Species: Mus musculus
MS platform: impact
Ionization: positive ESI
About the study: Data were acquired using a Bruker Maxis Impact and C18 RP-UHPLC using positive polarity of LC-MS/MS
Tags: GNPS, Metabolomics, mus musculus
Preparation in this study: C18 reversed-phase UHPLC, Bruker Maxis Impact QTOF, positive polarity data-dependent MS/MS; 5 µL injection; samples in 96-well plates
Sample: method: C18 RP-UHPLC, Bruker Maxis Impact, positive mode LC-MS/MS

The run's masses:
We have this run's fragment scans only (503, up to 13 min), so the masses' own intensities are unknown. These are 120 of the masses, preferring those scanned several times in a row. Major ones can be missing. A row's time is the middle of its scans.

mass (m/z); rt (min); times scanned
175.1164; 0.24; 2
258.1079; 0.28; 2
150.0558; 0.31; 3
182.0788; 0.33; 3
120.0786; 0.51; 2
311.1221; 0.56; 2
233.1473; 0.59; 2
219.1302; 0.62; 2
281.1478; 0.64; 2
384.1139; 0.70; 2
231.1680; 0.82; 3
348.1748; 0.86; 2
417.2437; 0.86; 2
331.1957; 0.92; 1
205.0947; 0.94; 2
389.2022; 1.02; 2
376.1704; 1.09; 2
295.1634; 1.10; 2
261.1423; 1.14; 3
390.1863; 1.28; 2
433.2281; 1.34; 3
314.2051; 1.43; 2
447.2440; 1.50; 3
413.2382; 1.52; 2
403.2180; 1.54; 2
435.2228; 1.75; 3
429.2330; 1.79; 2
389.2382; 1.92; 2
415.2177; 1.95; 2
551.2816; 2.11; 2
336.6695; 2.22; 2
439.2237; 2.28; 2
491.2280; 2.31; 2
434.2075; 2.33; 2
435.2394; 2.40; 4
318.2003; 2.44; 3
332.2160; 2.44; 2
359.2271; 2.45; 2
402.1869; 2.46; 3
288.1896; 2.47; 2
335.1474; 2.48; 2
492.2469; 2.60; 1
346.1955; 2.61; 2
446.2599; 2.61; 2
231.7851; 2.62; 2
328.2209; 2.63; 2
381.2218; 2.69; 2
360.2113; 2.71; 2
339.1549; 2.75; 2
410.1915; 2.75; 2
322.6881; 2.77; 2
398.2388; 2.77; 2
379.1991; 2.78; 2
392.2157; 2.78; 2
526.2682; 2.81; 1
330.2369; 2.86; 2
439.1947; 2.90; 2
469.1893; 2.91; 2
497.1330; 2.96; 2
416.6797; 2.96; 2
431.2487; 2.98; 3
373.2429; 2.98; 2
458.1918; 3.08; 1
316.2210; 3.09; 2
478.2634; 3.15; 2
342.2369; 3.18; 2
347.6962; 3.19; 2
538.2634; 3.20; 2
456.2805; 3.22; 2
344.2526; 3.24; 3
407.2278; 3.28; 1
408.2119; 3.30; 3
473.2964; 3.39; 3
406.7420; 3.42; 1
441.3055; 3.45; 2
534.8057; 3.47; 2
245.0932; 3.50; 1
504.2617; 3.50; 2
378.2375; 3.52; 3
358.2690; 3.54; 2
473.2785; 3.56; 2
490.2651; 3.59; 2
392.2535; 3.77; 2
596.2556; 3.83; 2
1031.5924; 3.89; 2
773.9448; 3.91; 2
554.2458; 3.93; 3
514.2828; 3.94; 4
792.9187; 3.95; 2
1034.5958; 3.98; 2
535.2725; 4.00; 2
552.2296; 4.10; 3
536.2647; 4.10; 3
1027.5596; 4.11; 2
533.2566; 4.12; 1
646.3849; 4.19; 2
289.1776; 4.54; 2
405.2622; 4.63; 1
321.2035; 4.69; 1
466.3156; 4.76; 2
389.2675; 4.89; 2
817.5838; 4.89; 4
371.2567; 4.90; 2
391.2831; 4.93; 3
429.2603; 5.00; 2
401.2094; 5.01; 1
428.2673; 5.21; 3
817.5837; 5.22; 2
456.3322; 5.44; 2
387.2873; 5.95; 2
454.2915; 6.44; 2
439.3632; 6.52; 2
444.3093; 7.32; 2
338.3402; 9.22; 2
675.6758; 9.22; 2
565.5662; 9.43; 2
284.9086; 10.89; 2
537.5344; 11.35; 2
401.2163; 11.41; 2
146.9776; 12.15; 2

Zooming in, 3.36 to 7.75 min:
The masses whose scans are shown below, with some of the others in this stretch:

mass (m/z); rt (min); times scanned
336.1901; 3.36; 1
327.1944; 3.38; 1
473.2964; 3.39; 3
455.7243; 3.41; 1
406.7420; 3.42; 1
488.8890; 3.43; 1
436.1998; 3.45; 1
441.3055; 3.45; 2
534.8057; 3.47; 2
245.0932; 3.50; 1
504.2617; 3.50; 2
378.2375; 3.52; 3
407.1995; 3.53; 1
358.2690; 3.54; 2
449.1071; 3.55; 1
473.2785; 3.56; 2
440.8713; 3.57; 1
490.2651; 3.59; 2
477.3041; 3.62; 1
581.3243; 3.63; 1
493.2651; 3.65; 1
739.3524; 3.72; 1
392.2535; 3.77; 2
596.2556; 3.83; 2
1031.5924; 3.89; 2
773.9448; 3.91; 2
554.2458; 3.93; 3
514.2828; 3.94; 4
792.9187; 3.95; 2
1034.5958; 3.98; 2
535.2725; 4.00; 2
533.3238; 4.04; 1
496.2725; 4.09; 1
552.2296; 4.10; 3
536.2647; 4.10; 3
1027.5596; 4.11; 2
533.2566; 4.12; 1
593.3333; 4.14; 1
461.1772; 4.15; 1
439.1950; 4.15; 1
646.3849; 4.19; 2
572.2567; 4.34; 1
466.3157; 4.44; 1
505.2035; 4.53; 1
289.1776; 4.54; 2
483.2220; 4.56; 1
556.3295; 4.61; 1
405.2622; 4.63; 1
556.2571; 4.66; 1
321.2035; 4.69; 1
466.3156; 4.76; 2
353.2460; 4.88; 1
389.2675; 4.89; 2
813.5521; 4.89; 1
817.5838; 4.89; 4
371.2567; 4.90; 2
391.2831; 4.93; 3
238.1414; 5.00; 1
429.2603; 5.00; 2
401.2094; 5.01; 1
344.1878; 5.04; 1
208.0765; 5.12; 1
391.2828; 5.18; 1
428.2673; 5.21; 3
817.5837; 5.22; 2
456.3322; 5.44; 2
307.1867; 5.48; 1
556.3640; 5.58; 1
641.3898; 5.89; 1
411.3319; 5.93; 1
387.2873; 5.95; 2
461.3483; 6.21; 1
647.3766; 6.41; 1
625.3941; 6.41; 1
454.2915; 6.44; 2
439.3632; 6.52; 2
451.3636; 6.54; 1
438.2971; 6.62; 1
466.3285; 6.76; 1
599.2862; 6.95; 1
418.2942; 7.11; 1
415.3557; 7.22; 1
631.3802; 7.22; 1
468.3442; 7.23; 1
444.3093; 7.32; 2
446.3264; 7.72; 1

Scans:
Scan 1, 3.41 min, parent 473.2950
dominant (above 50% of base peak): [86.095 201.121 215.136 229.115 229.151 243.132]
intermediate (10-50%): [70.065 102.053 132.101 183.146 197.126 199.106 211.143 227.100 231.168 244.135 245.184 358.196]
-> C22H41N4O7+; most likely C22H40N4O7 as [M+H]+. No structure assigned. (p = 0.94).
Peaks:
  70.065 C4H8N+
  86.095 C5H12N+
  102.053 C4H8NO2+
  132.101 C6H14NO2+
  183.146 C10H19N2O+
  197.126 C10H17N2O2+
  199.106 C9H15N2O3+
  201.121 C9H17N2O3+
  211.143 C11H19N2O2+
  215.136 C10H19N2O3+
  227.100 C10H15N2O4+
  229.115 C10H17N2O4+
  229.151 C11H21N2O3+
  231.168 C11H23N2O3+
  243.132 C11H19N2O4+
  245.184 C12H25N2O3+

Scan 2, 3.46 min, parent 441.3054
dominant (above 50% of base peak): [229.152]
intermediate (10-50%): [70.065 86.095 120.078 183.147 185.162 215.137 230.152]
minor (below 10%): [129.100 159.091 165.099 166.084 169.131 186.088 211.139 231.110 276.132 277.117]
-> C22H41N4O5+; most likely C22H40N4O5 as [M+H]+. No structure assigned. (p = 0.96).
Peaks:
  70.065 C4H8N+
  86.095 C5H12N+
  129.100 C6H13N2O+
  159.091 C10H11N2+
  166.084 C9H12NO2+
  169.131 C9H17N2O+
  183.147 C10H19N2O+
  185.162 C10H21N2O+
  186.088 C12H12NO+
  211.139 C6H19N4O4+
  215.137 C10H19N2O3+
  229.152 C11H21N2O3+
  230.152 C15H20NO+
  231.110 C13H15N2O2+

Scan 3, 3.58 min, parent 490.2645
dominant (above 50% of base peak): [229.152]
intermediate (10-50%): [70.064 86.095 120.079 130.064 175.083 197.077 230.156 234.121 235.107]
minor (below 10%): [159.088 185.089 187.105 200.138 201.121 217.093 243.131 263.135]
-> C24H36N5O6+; most likely C24H35N5O6 as [M+H]+. No structure assigned. (p = 0.95).
Peaks:
  70.064 C4H8N+
  86.095 C5H12N+
  130.064 C9H8N+
  159.088 C10H11N2+
  185.089 C8H13N2O3+
  187.105 C8H15N2O3+
  201.121 C9H17N2O3+
  229.152 C11H21N2O3+
  234.121 C12H16N3O2+
  243.131 C11H19N2O4+

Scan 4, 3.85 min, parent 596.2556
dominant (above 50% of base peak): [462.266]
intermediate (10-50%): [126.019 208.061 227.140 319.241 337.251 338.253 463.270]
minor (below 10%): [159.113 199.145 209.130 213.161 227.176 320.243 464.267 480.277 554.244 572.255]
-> Tentatively 3-Sulfocholyltaurine, CC(CCC(=O)NCCS(=O)(=O)O)C1CCC2C3C(O)CC4CC(OS(=O)(=O)O)CCC4(C)C3CC(O)C12C or a related isomer (C26H45NO10S2, [M+H]+). (p = 0.53). Likely class: Steroids and steroid derivatives.
Structure candidates for C26H45NO10S2 [M+H]+, most likely first:
  3-Sulfocholyltaurine, CC(CCC(=O)NCCS(=O)(=O)O)C1CCC2C3C(O)CC4CC(OS(=O)(=O)O)CCC4(C)C3CC(O)C12C: 0.40
  CC(CCC(=O)NCCS(=O)(=O)O)C1CCC2C3C(OS(=O)(=O)O)CC4CC(O)CCC4(C)C3CC(O)C12C: 0.13
  CC(CCC(=O)NCCS(=O)(=O)O)C1CCC2C3C(OS(=O)(=O)O)C(O)C4CC(O)CCC4(C)C3CCC12C: 0.06
  other: 0.41
Peaks:
  126.019 C2H8NO3S+
  199.145 C15H19+
  208.061 C7H14NO4S+
  209.130 C16H17+
  213.161 C16H21+
  227.140 C16H19O+
  227.176 C17H23+
  554.244 C24H44NO9S2+ (C2H2O lost)

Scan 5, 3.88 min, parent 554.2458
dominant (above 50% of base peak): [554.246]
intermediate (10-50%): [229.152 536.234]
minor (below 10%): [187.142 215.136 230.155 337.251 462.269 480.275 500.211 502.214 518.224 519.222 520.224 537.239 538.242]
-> Neutral losses: H2O to 536.234, 2 H2O to 518.224, 3 H2O to 500.211. Formula: undetermined. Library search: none.

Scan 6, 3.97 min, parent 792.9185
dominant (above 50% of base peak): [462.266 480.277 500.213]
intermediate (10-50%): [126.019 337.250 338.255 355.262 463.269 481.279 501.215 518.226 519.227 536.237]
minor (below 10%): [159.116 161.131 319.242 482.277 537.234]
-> By mass alone: 161.131 C12H17+, 159.116 C12H15+. Formula: undetermined. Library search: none.

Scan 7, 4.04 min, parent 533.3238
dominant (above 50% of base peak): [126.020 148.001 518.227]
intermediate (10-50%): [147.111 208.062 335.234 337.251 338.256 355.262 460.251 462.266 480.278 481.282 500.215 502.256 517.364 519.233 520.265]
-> Likely taurohyocholic acid, CC(CCC(=O)NCCS(=O)(=O)O)C1CCC2C3C(O)C(O)C4CC(O)CCC4(C)C3CCC12C or a close isomer (C26H45NO7S, [M+NH4]+). (p = 0.76). Likely class: Steroids and steroid derivatives.
Structure candidates for C26H45NO7S [M+NH4]+, most likely first:
  taurohyocholic acid, CC(CCC(=O)NCCS(=O)(=O)O)C1CCC2C3C(O)C(O)C4CC(O)CCC4(C)C3CCC12C: 0.18
  CC(CCC(=O)NCCS(=O)(=O)O)C1CCC2C3(O)CCC4CC(O)CCC4(C)C3CC(O)C12C: 0.06
  other: 0.76
Peaks:
  126.020 C2H8NO3S+
  147.111 C6H15N2O2+
  208.062 C7H14NO4S+
  462.266 C26H40NO4S+

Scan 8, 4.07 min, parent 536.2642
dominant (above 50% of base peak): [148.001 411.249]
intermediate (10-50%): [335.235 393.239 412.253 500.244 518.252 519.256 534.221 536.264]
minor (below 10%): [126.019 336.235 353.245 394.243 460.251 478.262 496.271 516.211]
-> Tentatively CC(CCC(=O)NCCS(=O)(=O)O)C1CCC2C3C(O)CC4CC(O)CCC4(C)C3CC(=O)C12C or a related isomer (C26H43NO7S, [M+Na]+). (p = 0.60). Likely class: Steroids and steroid derivatives.
Peaks:
  126.019 C2H8NO3S+
  336.235 C16H34NO6+
  460.251 C26H38NO4S+
  496.271 C26H42NO6S+ (HNaO lost)
  518.252 C26H41NNaO6S+ (H2O lost)
  536.264 C26H43NNaO7S+ (precursor)

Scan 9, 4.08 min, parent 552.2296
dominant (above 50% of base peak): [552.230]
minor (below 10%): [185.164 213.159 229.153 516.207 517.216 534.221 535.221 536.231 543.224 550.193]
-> Formula C28H28F3N7O2 ([M+H]+), rings plus double bonds: 17. No structure assigned.
Peaks:
  185.164 C10H21N2O+
  213.159 C11H21N2O2+
  229.153 C9H18FN6+
  516.207 C28H25F3N7+ (2 H2O lost)
  534.221 C28H27F3N7O+ (H2O lost)
  552.230 C28H29F3N7O2+ (precursor)

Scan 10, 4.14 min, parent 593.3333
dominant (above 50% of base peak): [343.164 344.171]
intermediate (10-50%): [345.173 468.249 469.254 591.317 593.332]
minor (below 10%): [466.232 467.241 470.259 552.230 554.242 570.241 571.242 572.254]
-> C33H45N4O6+; most likely C33H44N4O6 as [M+H]+. No structure assigned. (p = 0.87).
Structure candidates for C33H44N4O6 [M+H]+, most likely first:
  CCC1=C(C)C(=O)NC1CC1=NC(=Cc2[nH]c(CC3NC(=O)C(CC)C3C)c(C)c2CCC(=O)O)C(CCC(=O)O)=C1C (in silico): 0.12
  CCC=C(C)C(Cc1[nH]c(C=C2N=C(CC3NC(=O)C(C)=C3CC)C(C)=C2CCC(=O)O)c(CCC(=O)O)c1C)NC=O: 0.04
  other: 0.84
Peaks:
  344.171 C22H22N3O+
  468.249 C31H34NO3+
  469.254 C28H37O6+
  593.332 C33H45N4O6+ (precursor)

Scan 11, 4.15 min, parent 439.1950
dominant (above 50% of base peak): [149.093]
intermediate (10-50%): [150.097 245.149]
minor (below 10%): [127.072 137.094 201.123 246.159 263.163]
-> Tentative composition C22H31O9+. (p = 0.60).
Peaks:
  137.094 C9H13O+
  149.093 C10H13O+
  245.149 C16H21O2+
  263.163 C16H23O3+

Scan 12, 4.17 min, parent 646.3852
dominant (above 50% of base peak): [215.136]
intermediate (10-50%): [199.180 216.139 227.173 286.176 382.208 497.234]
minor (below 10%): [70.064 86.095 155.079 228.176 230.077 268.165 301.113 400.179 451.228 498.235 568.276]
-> By mass alone: 86.095 C5H12N+, 70.064 C4H8N+. Formula: undetermined. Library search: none.

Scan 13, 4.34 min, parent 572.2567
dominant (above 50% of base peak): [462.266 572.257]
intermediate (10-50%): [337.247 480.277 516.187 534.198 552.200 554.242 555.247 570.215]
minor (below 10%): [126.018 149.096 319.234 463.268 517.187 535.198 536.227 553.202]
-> Neutral losses: H2O to 554.242, C4H8 to 516.187. Tentative formulas, best first: C34H39NO5P+ 0.82; C33H38N3O4S+ 0.13. If C34H39NO5P+: assigned ions: 554.242 C34H37NO4P+, 536.227 C34H35NO3P+, 516.187 C30H31NO5P+, 337.247 C24H33O+. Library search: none.

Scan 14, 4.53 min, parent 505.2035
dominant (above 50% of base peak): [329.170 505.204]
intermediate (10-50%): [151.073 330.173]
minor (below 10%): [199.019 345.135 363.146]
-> Neutral losses: C6H8O6 to 329.170. Tentative formulas, best first: C21H33N2O12+ 0.10. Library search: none.

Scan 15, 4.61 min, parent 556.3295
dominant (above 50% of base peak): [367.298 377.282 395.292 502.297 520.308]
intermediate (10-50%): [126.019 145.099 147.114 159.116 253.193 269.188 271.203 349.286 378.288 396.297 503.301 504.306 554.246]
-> C29H50NO7S+; most likely C29H49NO7S as [M+H]+. No structure assigned. (p = 0.84).
Structure candidates for C29H49NO7S [M+H]+, most likely first:
  CC(=CCCC(C)C1CCC2C3C(O)C(O)C4CC(O)CCC4(C)C3CCC12C)C(=O)NCCS(=O)(=O)O (in silico): 0.07
  CC(CCCC(C)C1CCC2C3C(=O)CC4CC(O)CCC4(C)C3CC(O)C12C)C(=O)NCCS(=O)(=O)O (in silico): 0.03
  other: 0.90
Peaks:
  126.019 C5H4NO3+
  145.099 C11H13+
  147.114 C11H15+
  159.116 C12H15+
  253.193 C19H25+
  502.297 C29H44NO4S+ (3 H2O lost)
  520.308 C29H46NO5S+ (2 H2O lost)

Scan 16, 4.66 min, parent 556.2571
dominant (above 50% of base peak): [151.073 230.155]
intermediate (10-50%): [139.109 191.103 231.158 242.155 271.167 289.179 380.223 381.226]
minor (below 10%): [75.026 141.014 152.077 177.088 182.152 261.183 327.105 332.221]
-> C27H42NO9S+; most likely C27H41NO9S as [M+H]+. No structure assigned. (p = 0.89).
Structure candidates for C27H41NO9S [M+H]+, most likely first:
  CSCCNC(=O)C(C)CCCC1(C)CCc2cc(OC3OC(C(=O)O)C(O)C(O)C3O)c(C)c(C)c2O1 (in silico): 0.17
  other: 0.83
Peaks:
  75.026 C3H7S+
  139.109 C9H15O+
  151.073 C9H11O2+
  177.088 C11H13O2+
  182.152 C11H20NO+
  191.103 C12H15O2+
  230.155 C12H24NOS+
  242.155 C13H24NOS+

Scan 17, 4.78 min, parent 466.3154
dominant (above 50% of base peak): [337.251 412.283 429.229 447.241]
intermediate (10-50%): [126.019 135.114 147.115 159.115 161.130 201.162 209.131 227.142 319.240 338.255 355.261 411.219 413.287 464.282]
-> Composition C26H44NO6+; not identified further. (p = 0.99). Likely class: Steroids and steroid derivatives.
Peaks:
  135.114 C10H15+
  147.115 C11H15+
  159.115 C12H15+
  161.130 C12H17+
  201.162 C15H21+
  209.131 C16H17+
  227.142 C16H19O+
  319.240 C24H31+
  337.251 C24H33O+
  355.261 C24H35O2+
  412.283 C26H38NO3+ (3 H2O lost)

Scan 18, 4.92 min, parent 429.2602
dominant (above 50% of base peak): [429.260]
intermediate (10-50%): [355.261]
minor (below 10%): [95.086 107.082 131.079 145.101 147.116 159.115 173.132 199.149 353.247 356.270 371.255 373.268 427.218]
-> Tentative composition C24H38NaO5+. (p = 0.76).
Peaks:
  95.086 C7H11+
  147.116 C11H15+
  159.115 C12H15+
  173.132 C13H17+
  355.261 C24H35O2+
  429.260 C24H38NaO5+ (precursor)

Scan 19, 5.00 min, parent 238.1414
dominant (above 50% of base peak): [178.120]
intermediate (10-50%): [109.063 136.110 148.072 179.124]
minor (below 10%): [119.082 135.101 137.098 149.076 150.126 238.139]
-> C13H20NO3+; most likely C13H19NO3 as [M+H]+. No structure assigned. (p = 0.85).
Peaks:
  109.063 C7H9O+
  135.101 C6H15O3+
  136.110 C9H14N+
  150.126 C10H16N+ (C3H4O3 lost)
  178.120 C11H16NO+ (C2H4O2 lost)
  238.139 C13H20NO3+ (precursor)

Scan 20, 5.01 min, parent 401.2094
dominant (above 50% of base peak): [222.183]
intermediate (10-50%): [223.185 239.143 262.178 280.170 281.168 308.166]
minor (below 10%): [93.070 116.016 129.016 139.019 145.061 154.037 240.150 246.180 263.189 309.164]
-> C19H33N2O5S+; most likely C19H32N2O5S as [M+H]+. No structure assigned. (p = 0.76). Likely class: Carboxylic acids and derivatives. A better scan would help confirm this.
Peaks:
  93.070 C7H9+
  116.016 C4H6NOS+
  129.016 C5H5O4+
  139.019 C7H7OS+
  145.061 C5H9N2O3+
  222.183 C14H24NO+
  239.143 C14H23OS+
  246.180 C16H24NO+
  280.170 C16H26NOS+
  308.166 C17H26NO2S+ (C2H7NO3 lost)
  309.164 C17H25O5+ (C2H8N2S lost)

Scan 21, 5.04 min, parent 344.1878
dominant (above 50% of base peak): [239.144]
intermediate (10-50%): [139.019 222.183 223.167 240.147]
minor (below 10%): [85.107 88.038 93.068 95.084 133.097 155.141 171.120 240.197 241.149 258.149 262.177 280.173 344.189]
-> Tentative composition C17H30NO4S+. (p = 0.57).
Peaks:
  88.038 C3H6NO2+
  93.068 C7H9+
  95.084 C7H11+
  139.019 C7H7OS+
  155.141 C10H19O+
  171.120 C10H19S+
  222.183 C14H24NO+
  223.167 C14H23O2+
  239.144 C14H23OS+
  258.149 C13H24NO2S+ (C4H6O2 lost)
  262.177 C16H24NO2+
  344.189 C17H30NO4S+ (precursor)

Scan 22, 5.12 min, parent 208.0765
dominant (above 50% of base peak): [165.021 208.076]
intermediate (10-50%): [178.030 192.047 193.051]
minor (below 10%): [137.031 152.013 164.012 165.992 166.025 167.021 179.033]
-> Tentative composition C11H14NOS+. A better scan would help confirm this. (p = 0.71).
Peaks:
  178.030 C9H8NOS+ (C2H6 lost)
  192.047 C10H10NOS+ (CH4 lost)
  208.076 C11H14NOS+ (precursor)

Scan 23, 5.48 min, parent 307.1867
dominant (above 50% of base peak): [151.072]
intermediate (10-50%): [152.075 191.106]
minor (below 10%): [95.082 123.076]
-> Tentative composition C18H27O4+. A better scan would help confirm this. (p = 0.71).
Structure candidates for C18H26O4 [M+H]+, most likely first:
  5'-Carboxy-gamma-chromanol, Cc1c(O)cc2c(c1C)OC(C)(CCCC(C)C(=O)O)CC2: 0.30
  other: 0.70
Peaks:
  151.072 C9H11O2+
  191.106 C12H15O2+

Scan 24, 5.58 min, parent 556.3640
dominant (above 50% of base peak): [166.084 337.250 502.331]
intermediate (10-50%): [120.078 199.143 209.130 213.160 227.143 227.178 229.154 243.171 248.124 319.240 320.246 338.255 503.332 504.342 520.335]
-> Likely Phe-CA, CC(CCC(=O)NC(Cc1ccccc1)C(=O)O)C1CCC2C3C(O)CC4CC(O)CCC4(C)C3CC(O)C12C (C33H49NO6, [M+H]+). (p = 0.78). Likely class: Steroids and steroid derivatives.
Structure candidates for C33H49NO6 [M+H]+, most likely first:
  Phe-CA, CC(CCC(=O)NC(Cc1ccccc1)C(=O)O)C1CCC2C3C(O)CC4CC(O)CCC4(C)C3CC(O)C12C: 0.78
  other: 0.22
Peaks:
  166.084 C9H12NO2+ (*NC(Cc1ccccc1)C(=O)O)
  209.130 C16H17+
  213.160 C16H21+
  227.178 C17H23+
  229.154 C16H21O+
  243.171 C17H23O+
  248.124 C14H18NO3+ (*C(C)CCC(=O)NC(Cc1ccccc1)C(=O)O)
  319.240 C24H31+
  337.250 C24H33O+
  503.332 C30H47O6+ (C3H3N lost)
  520.335 C33H46NO4+ (2 H2O lost)

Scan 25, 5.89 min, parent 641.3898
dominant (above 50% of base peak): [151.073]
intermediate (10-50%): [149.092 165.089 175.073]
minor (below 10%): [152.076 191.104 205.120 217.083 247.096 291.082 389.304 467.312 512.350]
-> C34H57O11+; most likely C34H56O11 as [M+H]+. No structure assigned. (p = 0.82).
Peaks:
  151.073 C9H11O2+
  165.089 C10H13O2+
  175.073 C11H11O2+
  191.104 C12H15O2+
  205.120 C13H17O2+
  217.083 C13H13O3+
  247.096 C14H15O4+
  291.082 C15H15O6+
  389.304 C25H41O3+
  467.312 C23H47O9+

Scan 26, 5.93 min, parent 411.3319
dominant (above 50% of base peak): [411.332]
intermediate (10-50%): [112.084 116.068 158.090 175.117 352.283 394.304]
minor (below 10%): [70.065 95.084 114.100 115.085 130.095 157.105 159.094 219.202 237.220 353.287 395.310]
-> Tentatively the lipid FA 16:1 amide of arginine (C22H42N4O3, [M+H]+). (p = 0.63).
Peaks:
  70.065 C4H8N+
  95.084 C7H11+
  112.084 C5H10N3+
  114.100 C5H12N3+
  115.085 C5H11N2O+
  116.068 C5H10NO2+
  130.095 C5H12N3O+
  157.105 C6H13N4O+
  158.090 C6H12N3O2+
  175.117 C6H15N4O2+
  219.202 C11H27N2O2+
  237.220 C16H29O+
  352.283 C21H38NO3+ (CH5N3 lost)
  394.304 C22H40N3O3+ (NH3 lost)
  411.332 C22H43N4O3+ (precursor)

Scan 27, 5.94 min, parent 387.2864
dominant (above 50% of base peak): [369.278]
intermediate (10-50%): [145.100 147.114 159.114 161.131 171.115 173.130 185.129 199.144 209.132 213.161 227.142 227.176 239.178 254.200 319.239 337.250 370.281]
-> Composition C25H39O3+; not identified further. (p = 1.00).
Peaks:
  145.100 C11H13+
  147.114 C11H15+
  159.114 C12H15+
  161.131 C12H17+
  171.115 C13H15+
  173.130 C13H17+
  185.129 C14H17+
  199.144 C15H19+
  209.132 C16H17+
  213.161 C16H21+
  227.142 C16H19O+
  227.176 C17H23+
  239.178 C18H23+
  319.239 C24H31+
  337.250 C24H33O+

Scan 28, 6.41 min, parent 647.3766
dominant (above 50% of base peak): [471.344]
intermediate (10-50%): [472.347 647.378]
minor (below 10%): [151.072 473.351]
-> C34H56NaO10+; most likely C34H56O10 as [M+Na]+. No structure assigned. (p = 0.87).
Peaks:
  471.344 C30H47O4+

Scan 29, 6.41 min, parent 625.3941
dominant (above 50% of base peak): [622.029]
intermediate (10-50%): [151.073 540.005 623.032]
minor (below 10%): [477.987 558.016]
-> Appears at about the same time as scan 28, and the two masses fit one molecule, C34H56O10, as [M+Na]+ there and [M+H]+ here. The ion is then C34H57O10+.

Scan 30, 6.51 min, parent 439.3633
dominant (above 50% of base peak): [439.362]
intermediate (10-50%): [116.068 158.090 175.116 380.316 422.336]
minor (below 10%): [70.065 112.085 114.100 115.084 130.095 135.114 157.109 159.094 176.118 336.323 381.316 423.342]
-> Tentatively the lipid FA 18:1 amide of arginine (C24H46N4O3, [M+H]+). (p = 0.51).
Peaks:
  70.065 C4H8N+
  112.085 C5H10N3+
  115.084 C5H11N2O+
  116.068 C5H10NO2+
  130.095 C5H12N3O+
  158.090 C6H12N3O2+
  175.116 C6H15N4O2+
  336.323 C22H42NO+
  381.316 C21H41N4O2+ (C3H6O lost)
  422.336 C24H44N3O3+ (NH3 lost)
  439.362 C24H47N4O3+ (precursor)

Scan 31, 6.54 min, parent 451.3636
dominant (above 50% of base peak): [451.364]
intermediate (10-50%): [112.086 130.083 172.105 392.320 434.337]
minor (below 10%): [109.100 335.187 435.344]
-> C25H47N4O3+; most likely C25H46N4O3 as [M+H]+. No structure assigned. (p = 0.92). Likely class: Carboxylic acids and derivatives.
Peaks:
  109.100 C8H13+
  112.086 C5H10N3+
  172.105 C7H14N3O2+
  392.320 C23H42N3O2+ (C2H5NO lost)
  451.364 C25H47N4O3+ (precursor)

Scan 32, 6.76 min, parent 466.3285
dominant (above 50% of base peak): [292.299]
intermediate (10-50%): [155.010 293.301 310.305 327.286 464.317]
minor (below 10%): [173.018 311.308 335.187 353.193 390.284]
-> Probably LPE O-18:1, C23H48NO6P, as [M+H]+. (p = 0.88).
Peaks:
  173.018 C3H10O6P+
  292.299 C20H38N+
  310.305 C20H40NO+
  327.286 C20H39O3+

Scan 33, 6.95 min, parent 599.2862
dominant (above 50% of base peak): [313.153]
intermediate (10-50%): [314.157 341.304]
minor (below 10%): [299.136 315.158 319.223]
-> C34H39N4O6+; most likely C34H38N4O6 as [M+H]+. No structure assigned. (p = 0.91). Likely class: Tetrapyrroles and derivatives.
Structure candidates for C34H38N4O6 [M+H]+, most likely first:
  C=CC1=C(C)C(=Cc2[nH]c(Cc3[nH]c(C=C4NC(=O)C(C)=C4C=C)c(C)c3CCC(=O)O)c(CCC(=O)OC)c2C)NC1=O: 0.21
  C=CC1=C(C)C(=Cc2[nH]c(Cc3[nH]c(C=C4NC(=O)C(C)=C4C=C)c(C)c3CCC(=O)OC)c(CCC(=O)O)c2C)NC1=O: 0.07
  C=CC1=C(C)C(=O)NC1=Cc1[nH]c(Cc2[nH]c(C=C3NC(=O)C(C)=C3C=C)c(C)c2CCC(=O)OC)c(CCC(=O)O)c1C: 0.07
  COc1cc(-c2ccc(N(C)CCN(C)c3ccc(-c4cc(OC)c(C(C)=O)c(OC)c4)nc3)cn2)cc(OC)c1C(C)=O: 0.06
  C=CC1=C(C)C(=Cc2[nH]c(Cc3[nH]c(C=C4NC(=O)C(C=C)=C4C)c(C)c3CCC(=O)OC)c(CCC(=O)O)c2C)NC1=O: 0.04
  other: 0.55
Peaks:
  299.136 C17H19N2O3+
  319.223 C20H31O3+

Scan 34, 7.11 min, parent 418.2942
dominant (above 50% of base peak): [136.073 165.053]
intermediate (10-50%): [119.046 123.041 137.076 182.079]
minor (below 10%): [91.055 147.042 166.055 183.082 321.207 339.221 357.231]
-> C25H40NO4+; most likely C25H39NO4 as [M+H]+. No structure assigned. (p = 0.96). Likely class: Carboxylic acids and derivatives.
Peaks:
  91.055 C7H7+
  119.046 C8H7O+
  123.041 C7H7O2+
  147.042 C9H7O2+
  165.053 C9H9O3+
  182.079 C9H12NO3+

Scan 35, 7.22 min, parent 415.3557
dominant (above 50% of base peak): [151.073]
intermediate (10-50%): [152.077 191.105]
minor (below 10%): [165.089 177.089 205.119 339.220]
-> C28H47O2+; most likely C28H46O2 as [M+H]+. No structure assigned. (p = 0.70). Likely class: Prenol lipids.
Structure candidates for C28H46O2 [M+H]+, most likely first:
  CC(C)=CCCC(C)CCCC(C)CCCC1(C)CCc2cc(O)c(C)c(C)c2O1: 0.15
  CC(C)=CCCC(C)CCCC(C)CCCC1(C)CCc2c(C)c(O)cc(C)c2O1: 0.13
  other: 0.72
Peaks:
  151.073 C9H11O2+
  177.089 C11H13O2+
  191.105 C12H15O2+
  205.119 C13H17O2+

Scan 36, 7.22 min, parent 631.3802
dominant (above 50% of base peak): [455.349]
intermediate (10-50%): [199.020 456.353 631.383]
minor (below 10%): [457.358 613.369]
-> C34H56NaO9+; most likely C34H56O9 as [M+Na]+. No structure assigned. (p = 0.85)

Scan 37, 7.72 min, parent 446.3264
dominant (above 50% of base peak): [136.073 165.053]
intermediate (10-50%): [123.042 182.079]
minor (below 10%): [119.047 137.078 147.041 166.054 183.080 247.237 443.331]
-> Composition C27H44NO4+; not identified further. (p = 1.00). Likely class: Carboxylic acids and derivatives.
Peaks:
  119.047 C8H7O+
  123.042 C7H7O2+
  147.041 C9H7O2+
  165.053 C9H9O3+
  182.079 C9H12NO3+

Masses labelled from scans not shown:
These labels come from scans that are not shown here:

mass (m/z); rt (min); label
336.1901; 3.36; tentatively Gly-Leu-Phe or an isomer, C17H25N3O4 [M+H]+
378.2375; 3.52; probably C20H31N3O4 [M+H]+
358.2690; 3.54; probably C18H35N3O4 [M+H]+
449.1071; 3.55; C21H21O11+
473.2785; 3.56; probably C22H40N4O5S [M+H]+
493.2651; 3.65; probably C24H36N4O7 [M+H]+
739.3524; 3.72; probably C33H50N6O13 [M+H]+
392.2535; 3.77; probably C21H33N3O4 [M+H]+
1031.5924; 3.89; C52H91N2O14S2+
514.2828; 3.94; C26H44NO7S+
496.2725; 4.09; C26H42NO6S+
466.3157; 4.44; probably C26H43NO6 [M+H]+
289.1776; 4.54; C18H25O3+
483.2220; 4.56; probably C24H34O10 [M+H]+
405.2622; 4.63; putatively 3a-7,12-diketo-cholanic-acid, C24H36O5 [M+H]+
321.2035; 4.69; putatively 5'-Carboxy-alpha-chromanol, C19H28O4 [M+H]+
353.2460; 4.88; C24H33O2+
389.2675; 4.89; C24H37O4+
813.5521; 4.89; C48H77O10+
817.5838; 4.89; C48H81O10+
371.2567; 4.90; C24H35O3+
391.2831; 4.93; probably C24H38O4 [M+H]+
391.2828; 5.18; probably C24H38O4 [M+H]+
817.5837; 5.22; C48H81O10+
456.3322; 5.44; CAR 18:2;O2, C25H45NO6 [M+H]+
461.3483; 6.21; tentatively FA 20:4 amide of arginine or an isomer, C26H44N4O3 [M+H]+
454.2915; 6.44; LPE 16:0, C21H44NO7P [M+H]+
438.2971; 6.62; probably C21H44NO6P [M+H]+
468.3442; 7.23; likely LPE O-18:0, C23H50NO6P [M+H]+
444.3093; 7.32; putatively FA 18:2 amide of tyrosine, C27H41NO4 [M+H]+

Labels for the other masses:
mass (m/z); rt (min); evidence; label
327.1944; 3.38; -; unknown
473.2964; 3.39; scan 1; probably C22H40N4O7 [M+H]+
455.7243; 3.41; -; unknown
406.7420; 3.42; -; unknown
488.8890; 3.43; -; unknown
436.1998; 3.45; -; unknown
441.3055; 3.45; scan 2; probably C22H40N4O5 [M+H]+
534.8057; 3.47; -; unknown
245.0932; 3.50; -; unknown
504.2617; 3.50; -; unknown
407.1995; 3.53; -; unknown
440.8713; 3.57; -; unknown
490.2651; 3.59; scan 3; probably C24H35N5O6 [M+H]+
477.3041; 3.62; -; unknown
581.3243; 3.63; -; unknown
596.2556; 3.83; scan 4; tentatively 3-Sulfocholyltaurine or an isomer, C26H45NO10S2 [M+H]+
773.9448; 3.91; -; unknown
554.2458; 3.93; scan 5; unknown
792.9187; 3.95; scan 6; unknown
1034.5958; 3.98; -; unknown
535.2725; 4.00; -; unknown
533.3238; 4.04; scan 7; likely taurohyocholic acid or an isomer, C26H45NO7S [M+NH4]+
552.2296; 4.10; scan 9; probably C28H28F3N7O2 [M+H]+
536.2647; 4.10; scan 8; tentatively CC(CCC(=O)NCCS(=O)(=O)O)C1CCC2C3C(O)CC4CC(O)CCC4(C)C3CC(=O)C12C or an isomer, C26H43NO7S [M+Na]+
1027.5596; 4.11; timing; probably [2M+H]+ of the molecule that gives 536.2647 (C26H43NO7S)
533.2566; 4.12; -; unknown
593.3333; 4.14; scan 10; probably C33H44N4O6 [M+H]+
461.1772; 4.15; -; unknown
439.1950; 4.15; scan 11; tentatively C22H31O9+
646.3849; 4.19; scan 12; unknown
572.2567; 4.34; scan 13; unknown
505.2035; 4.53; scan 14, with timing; probably [M+Na]+ of the molecule that gives 483.2220 (C24H34O10)
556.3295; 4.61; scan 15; probably C29H49NO7S [M+H]+
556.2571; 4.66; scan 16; probably C27H41NO9S [M+H]+
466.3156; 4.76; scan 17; C26H44NO6+
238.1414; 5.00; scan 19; probably C13H19NO3 [M+H]+
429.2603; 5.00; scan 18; tentatively C24H38NaO5+
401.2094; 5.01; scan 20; probably C19H32N2O5S [M+H]+
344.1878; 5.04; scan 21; tentatively C17H30NO4S+
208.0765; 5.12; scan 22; tentatively C11H14NOS+
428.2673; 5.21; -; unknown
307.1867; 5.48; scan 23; tentatively C18H27O4+
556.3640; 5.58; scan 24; likely Phe-CA, C33H49NO6 [M+H]+
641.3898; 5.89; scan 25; probably C34H56O11 [M+H]+
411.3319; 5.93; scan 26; tentatively FA 16:1 amide of arginine, C22H42N4O3 [M+H]+
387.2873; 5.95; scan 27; C25H39O3+
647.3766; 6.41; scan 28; probably C34H56O10 [M+Na]+
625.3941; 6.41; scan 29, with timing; probably [M+H]+ of the molecule that gives 647.3766 (C34H56O10)
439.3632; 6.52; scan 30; tentatively FA 18:1 amide of arginine, C24H46N4O3 [M+H]+
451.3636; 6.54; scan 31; probably C25H46N4O3 [M+H]+
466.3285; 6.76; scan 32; likely LPE O-18:1, C23H48NO6P [M+H]+
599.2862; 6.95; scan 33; probably C34H38N4O6 [M+H]+
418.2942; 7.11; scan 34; probably C25H39NO4 [M+H]+
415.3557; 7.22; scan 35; probably C28H46O2 [M+H]+
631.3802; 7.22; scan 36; probably C34H56O9 [M+Na]+
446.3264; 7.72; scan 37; C27H44NO4+

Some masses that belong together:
- At 4.10 min, 2 masses probably come from one molecule, tentatively CC(CCC(=O)NCCS(=O)(=O)O)C1CCC2C3C(O)CC4CC(O)CCC4(C)C3CC(=O)C12C or an isomer (C26H43NO7S): 536.2647 [M+Na]+ and 1027.5596 [2M+H]+.
- At 4.56 min, 2 masses probably come from one molecule, C24H34O10: 483.2220 [M+H]+ and 505.2035 [M+Na]+.
- At 6.41 min, 2 masses probably come from one molecule, C34H56O10: 647.3766 [M+Na]+ and 625.3941 [M+H]+.